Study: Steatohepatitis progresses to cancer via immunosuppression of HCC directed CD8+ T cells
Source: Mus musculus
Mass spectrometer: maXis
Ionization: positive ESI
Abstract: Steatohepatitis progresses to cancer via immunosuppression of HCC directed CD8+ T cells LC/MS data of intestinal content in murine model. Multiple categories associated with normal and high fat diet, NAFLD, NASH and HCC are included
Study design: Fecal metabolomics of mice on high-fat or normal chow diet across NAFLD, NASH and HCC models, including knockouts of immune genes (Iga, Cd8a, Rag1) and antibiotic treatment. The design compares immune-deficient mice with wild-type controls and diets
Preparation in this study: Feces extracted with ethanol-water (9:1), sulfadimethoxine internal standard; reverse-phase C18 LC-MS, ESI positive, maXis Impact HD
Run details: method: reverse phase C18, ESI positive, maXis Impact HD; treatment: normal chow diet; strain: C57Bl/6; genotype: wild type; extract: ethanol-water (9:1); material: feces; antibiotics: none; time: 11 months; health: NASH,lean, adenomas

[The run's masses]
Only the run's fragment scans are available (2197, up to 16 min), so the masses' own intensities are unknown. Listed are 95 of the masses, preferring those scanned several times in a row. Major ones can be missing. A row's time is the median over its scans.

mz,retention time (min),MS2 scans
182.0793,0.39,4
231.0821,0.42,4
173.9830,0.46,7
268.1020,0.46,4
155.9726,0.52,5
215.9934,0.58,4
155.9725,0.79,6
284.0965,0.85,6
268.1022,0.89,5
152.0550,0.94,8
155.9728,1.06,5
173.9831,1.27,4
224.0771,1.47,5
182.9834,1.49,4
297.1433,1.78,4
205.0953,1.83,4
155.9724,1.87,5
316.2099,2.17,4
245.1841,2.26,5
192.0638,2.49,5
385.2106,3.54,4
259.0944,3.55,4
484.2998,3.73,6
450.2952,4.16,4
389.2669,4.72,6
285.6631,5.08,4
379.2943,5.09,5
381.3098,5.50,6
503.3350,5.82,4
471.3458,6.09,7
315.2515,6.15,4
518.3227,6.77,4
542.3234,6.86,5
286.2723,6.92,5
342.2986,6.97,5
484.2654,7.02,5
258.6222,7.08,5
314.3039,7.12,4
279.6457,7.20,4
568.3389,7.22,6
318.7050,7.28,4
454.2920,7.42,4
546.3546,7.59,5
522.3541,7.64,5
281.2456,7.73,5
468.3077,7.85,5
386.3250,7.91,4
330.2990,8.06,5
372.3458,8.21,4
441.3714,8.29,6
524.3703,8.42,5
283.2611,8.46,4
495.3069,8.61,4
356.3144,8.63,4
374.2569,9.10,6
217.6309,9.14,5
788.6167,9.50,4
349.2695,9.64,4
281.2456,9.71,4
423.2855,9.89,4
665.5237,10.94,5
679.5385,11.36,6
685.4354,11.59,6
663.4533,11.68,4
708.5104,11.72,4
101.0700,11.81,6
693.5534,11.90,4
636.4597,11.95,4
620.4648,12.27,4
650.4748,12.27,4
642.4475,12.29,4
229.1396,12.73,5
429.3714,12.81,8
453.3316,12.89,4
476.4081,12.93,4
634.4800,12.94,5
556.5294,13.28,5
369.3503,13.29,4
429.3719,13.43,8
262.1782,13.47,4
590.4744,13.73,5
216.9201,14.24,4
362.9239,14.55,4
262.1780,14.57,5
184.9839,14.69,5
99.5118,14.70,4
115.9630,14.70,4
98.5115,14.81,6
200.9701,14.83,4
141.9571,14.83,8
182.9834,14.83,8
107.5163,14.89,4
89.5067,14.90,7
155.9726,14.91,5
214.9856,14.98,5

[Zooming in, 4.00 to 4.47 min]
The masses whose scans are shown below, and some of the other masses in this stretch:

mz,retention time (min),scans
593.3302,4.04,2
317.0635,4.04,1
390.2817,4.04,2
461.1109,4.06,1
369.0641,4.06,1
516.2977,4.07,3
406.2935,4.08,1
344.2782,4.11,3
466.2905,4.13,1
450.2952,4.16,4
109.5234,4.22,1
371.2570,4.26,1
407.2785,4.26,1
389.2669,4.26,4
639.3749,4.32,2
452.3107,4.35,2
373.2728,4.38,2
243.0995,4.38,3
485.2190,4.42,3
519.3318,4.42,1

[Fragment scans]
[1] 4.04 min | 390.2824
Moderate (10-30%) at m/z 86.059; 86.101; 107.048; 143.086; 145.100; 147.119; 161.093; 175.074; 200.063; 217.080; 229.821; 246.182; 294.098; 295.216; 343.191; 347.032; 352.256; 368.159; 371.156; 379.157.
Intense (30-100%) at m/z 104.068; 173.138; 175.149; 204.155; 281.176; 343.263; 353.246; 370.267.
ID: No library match. No formula scored well. Small ions: 143.086 C11H11+, 86.059 C4H8NO+.

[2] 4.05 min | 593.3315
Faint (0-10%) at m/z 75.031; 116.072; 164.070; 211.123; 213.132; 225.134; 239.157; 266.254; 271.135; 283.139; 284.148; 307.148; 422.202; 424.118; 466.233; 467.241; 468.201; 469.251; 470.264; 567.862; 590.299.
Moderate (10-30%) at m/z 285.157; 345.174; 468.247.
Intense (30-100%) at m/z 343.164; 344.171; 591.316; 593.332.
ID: Ion C33H45N4O6+, likely [M+H]+ of C33H44N4O6; structure open. Likely class: Tetrapyrroles and derivatives.
Fragment ions: 211.123 = C14H15N2+; 271.135 = C17H19O3+; 467.241 = C28H35O6+; 468.247 = C26H34N3O5+; 469.251 = C30H33N2O3+; 593.332 = C33H45N4O6+ (precursor)
Candidates for C33H44N4O6 [M+H]+, with the chance of each: CCC1=C(C)C(=O)NC1CC1=NC(=Cc2[nH]c(CC3NC(=O)C(CC)C3C)c(C)c2CCC(=O)O)C(CCC(=O)O)=C1C (in silico), p=0.12; CCC=C(C)C(Cc1[nH]c(C=C2N=C(CC3NC(=O)C(C)=C3CC)C(C)=C2CCC(=O)O)c(CCC(=O)O)c1C)NC=O, p=0.04; other, p=0.84

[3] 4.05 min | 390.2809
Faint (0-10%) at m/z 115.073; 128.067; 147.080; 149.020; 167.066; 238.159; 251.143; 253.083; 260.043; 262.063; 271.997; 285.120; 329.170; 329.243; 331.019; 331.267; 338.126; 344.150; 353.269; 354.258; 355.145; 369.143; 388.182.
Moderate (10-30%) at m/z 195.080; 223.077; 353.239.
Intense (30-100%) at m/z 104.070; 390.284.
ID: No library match. No formula scored well. Losses from the precursor: 2 H2O to 354.258. Small ions: 104.070 C4H10NO2+.

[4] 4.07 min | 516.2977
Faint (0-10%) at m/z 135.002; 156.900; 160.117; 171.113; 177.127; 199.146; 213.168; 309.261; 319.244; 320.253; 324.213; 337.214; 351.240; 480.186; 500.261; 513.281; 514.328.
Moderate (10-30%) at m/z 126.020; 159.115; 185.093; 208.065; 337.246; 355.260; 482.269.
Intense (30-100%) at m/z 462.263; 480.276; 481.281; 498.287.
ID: [M+H]+ of C26H45NO7S; probably taurohyocholic acid, CC(CCC(=O)NCCS(=O)(=O)O)C1CCC2C3C(O)C(O)C4CC(O)CCC4(C)C3CCC12C or a near isomer.
Fragment ions: 126.020 = C5H4NO3+; 160.117 = C8H18NS+; 177.127 = C12H17O+; 208.065 = C7H14NO4S+; 213.168 = C13H25S+; 337.214 = C23H29O2+; 355.260 = C24H35O2+; 480.276 = C26H42NO5S+; 498.287 = C26H44NO6S+
Candidates for C26H45NO7S [M+H]+, with the chance of each: taurohyocholic acid, CC(CCC(=O)NCCS(=O)(=O)O)C1CCC2C3C(O)C(O)C4CC(O)CCC4(C)C3CCC12C, p=0.22; CC(CCC(=O)NCCS(=O)(=O)O)C1CCC2C3(O)CCC4CC(O)CCC4(C)C3CC(O)C12C, p=0.04; other, p=0.74

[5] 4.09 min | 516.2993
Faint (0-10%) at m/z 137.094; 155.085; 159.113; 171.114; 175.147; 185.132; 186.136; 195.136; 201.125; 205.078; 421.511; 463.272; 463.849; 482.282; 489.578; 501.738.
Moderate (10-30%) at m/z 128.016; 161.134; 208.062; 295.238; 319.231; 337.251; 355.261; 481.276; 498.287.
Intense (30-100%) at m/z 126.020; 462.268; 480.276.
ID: Tentatively taurohyocholic acid, CC(CCC(=O)NCCS(=O)(=O)O)C1CCC2C3C(O)C(O)C4CC(O)CCC4(C)C3CCC12C or a related isomer (C26H45NO7S, [M+H]+). Likely class: Steroids and steroid derivatives.
Fragment ions: 126.020 = C5H4NO3+; 128.016 = C5H6NOS+; 155.085 = C12H11+; 161.134 = C9H21S+; 175.147 = C13H19+; 185.132 = C14H17+; 195.136 = C12H19O2+; 201.125 = C14H17O+; 319.231 = C17H35O3S+; 337.251 = C24H33O+; 355.261 = C24H35O2+; 462.268 = C26H40NO4S+; 480.276 = C26H42NO5S+; 498.287 = C26H44NO6S+
Candidates for C26H45NO7S [M+H]+, with the chance of each: taurohyocholic acid, CC(CCC(=O)NCCS(=O)(=O)O)C1CCC2C3C(O)C(O)C4CC(O)CCC4(C)C3CCC12C, p=0.22; CC(CCC(=O)NCCS(=O)(=O)O)C1CCC2C3(O)CCC4CC(O)CCC4(C)C3CC(O)C12C, p=0.05; CC(CCC(=O)NCCS(=O)(=O)O)C1CCC2C3C(O)CC4CC(O)CCC4(C)C3(O)CCC12C, p=0.03; CC(CCC(=O)NCCS(=O)(=O)O)C1CCC2(O)C3C(O)CC4CC(O)CCC4(C)C3CCC12C, p=0.03; other, p=0.67

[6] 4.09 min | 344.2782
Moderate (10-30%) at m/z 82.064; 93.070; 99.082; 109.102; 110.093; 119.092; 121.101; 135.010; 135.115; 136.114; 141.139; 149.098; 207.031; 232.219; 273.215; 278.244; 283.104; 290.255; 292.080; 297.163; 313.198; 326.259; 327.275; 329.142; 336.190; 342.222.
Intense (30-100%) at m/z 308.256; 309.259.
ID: Best ion formula, uncertain: C19H38NO4+. Some main peaks are unassigned, so the spectrum may be mixed.

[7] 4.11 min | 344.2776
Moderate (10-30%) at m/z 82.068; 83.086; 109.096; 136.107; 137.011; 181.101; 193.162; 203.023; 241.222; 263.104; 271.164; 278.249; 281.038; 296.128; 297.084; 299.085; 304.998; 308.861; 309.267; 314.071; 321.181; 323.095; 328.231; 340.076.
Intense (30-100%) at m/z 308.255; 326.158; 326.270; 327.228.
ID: Best ion formula, uncertain: C19H38NO4+. Some main peaks are unassigned, so the spectrum may be mixed.

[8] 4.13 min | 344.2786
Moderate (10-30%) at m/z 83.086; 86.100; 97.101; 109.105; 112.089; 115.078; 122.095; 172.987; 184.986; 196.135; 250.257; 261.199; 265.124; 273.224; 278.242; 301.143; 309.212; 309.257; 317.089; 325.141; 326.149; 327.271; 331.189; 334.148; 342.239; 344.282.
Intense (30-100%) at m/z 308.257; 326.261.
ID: Composition C19H38NO4+; not identified further. A better scan would help confirm this. Some main peaks are unassigned, so the spectrum may be mixed.

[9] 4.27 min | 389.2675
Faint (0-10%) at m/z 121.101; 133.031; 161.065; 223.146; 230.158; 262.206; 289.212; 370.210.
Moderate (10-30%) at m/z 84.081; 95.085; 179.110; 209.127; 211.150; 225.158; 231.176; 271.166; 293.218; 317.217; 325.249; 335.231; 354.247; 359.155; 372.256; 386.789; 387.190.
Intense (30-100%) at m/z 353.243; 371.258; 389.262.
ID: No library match. Tentative formulas, best first: C19H37N2O6+, score 0.10. Losses from the precursor: H2O to 371.258, CH2O2 + H2O to 325.249. Small ions: 84.081 C5H10N+.

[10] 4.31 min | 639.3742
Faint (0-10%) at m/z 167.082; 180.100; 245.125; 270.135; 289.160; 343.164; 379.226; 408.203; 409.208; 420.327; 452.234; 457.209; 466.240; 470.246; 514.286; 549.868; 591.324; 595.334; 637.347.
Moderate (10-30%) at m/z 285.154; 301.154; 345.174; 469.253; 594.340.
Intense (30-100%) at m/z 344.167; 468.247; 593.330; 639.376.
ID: Ion C35H51N4O7+, likely [M+H]+ of C35H50N4O7; structure open. Likely class: Tetrapyrroles and derivatives.
Fragment ions: 167.082 = C8H11N2O2+; 245.125 = C9H17N4O4+; 270.135 = C13H20NO5+; 285.154 = C12H21N4O4+; 289.160 = C21H21O+; 301.154 = C17H21N2O3+; 408.203 = C21H30NO7+; 420.327 = C29H42NO+; 457.209 = C23H29N4O6+; 468.247 = C26H34N3O5+; 514.286 = C28H40N3O6+; 591.324 = C33H43N4O6+; 593.330 = C33H45N4O6+; 639.376 = C35H51N4O7+ (precursor)

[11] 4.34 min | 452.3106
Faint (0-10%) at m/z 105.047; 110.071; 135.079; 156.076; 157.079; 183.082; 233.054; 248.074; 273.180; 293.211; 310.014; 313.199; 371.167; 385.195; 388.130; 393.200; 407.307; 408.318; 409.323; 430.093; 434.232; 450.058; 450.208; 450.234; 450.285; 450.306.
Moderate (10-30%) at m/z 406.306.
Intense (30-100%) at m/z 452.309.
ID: Ion C24H42N3O5+, likely [M+H]+ of C24H41N3O5; structure open. A better scan would help confirm this.
Fragment ions: 110.071 = C5H8N3+; 156.076 = C6H10N3O2+; 183.082 = C13H11O+; 233.054 = C11H9N2O4+; 273.180 = C13H25N2O4+; 293.211 = C18H29O3+; 313.199 = C17H29O5+; 406.306 = C23H40N3O3+; 408.318 = C23H42N3O3+; 452.309 = C24H42N3O5+ (precursor)

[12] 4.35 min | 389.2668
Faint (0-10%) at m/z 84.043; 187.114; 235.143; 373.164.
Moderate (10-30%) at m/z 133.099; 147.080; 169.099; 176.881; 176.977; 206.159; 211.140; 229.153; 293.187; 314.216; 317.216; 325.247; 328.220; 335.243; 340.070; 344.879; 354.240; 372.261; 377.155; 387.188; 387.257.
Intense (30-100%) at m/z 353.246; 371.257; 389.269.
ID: Best ion formula, uncertain: C24H37O4+.

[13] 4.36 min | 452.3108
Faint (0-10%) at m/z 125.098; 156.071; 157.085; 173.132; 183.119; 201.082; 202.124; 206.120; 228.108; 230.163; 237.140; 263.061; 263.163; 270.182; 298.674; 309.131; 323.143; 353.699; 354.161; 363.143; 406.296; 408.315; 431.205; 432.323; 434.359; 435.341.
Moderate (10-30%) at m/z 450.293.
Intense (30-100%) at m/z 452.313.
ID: Best ion formula, uncertain: C24H42N3O5+. A better scan would help confirm this.

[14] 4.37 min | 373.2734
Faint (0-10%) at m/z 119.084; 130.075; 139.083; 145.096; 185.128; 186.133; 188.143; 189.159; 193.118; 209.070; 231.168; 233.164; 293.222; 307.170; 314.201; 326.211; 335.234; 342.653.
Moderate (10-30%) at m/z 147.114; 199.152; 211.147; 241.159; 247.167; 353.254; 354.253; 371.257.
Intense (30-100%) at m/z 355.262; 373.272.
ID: Best ion formula, uncertain: C24H37O3+.

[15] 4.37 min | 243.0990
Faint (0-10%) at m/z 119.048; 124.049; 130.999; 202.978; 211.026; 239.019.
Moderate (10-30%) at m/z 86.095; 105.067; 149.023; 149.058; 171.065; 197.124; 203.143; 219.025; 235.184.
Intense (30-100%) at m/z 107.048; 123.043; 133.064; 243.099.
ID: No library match. Tentative formulas, best first: C10H15N2O5+, score 0.12. Small ions: 86.095 C5H12N+.

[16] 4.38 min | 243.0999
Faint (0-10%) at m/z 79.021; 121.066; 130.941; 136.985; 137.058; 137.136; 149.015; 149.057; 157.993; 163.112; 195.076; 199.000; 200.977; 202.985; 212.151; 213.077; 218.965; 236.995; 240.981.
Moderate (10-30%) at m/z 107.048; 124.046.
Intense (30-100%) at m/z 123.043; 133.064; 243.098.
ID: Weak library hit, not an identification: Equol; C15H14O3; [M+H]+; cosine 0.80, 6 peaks. Tentative formulas, best first: C10H16ClN4O+, score 0.09.

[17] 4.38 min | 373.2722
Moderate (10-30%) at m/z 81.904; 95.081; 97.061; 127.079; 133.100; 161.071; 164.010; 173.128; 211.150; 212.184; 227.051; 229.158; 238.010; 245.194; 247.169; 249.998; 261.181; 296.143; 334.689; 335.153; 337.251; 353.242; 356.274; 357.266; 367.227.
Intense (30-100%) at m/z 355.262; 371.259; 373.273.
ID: Best ion formula, uncertain: C24H37O3+. Some main peaks are unassigned, so the spectrum may be mixed.

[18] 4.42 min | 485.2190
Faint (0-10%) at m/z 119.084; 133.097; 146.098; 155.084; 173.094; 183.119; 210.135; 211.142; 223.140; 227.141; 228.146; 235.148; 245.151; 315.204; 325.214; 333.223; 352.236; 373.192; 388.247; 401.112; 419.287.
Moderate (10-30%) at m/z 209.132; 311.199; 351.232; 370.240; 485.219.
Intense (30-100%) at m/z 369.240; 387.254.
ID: Composition C24H37O8S+; not identified further. Some main peaks are unassigned, so the spectrum may be mixed.

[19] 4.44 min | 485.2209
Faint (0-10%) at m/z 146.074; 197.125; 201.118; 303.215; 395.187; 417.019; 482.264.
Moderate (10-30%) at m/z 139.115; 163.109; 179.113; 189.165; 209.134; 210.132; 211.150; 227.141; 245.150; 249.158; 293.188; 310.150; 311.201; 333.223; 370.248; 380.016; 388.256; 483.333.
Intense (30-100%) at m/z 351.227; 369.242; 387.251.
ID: Best ion formula, uncertain: C24H37O8S+.
Fragment ions: 189.165 = C14H21+; 227.141 = C16H19O+; 293.188 = C21H25O+; 333.223 = C21H33OS+; 369.242 = C21H37O3S+; 387.251 = C24H35O4+

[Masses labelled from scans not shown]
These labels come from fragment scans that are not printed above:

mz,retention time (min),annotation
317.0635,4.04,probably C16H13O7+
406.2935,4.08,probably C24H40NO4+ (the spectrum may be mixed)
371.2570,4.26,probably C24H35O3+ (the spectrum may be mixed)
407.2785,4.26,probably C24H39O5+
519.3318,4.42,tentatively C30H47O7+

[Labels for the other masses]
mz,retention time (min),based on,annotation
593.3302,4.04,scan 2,probably C33H44N4O6 [M+H]+
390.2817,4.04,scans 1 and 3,no label
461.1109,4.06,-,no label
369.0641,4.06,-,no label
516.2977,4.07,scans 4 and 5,"likely taurohyocholic acid or an isomer, C26H45NO7S [M+H]+"
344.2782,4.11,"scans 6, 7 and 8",tentatively C19H38NO4+ (the spectrum may be mixed)
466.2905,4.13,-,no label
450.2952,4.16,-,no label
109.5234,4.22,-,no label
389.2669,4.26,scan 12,tentatively C24H37O4+
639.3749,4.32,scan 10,probably C35H50N4O7 [M+H]+
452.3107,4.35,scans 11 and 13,probably C24H41N3O5 [M+H]+
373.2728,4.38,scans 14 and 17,tentatively C24H37O3+
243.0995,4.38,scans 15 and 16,no label
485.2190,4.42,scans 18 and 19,probably C24H37O8S+ (the spectrum may be mixed)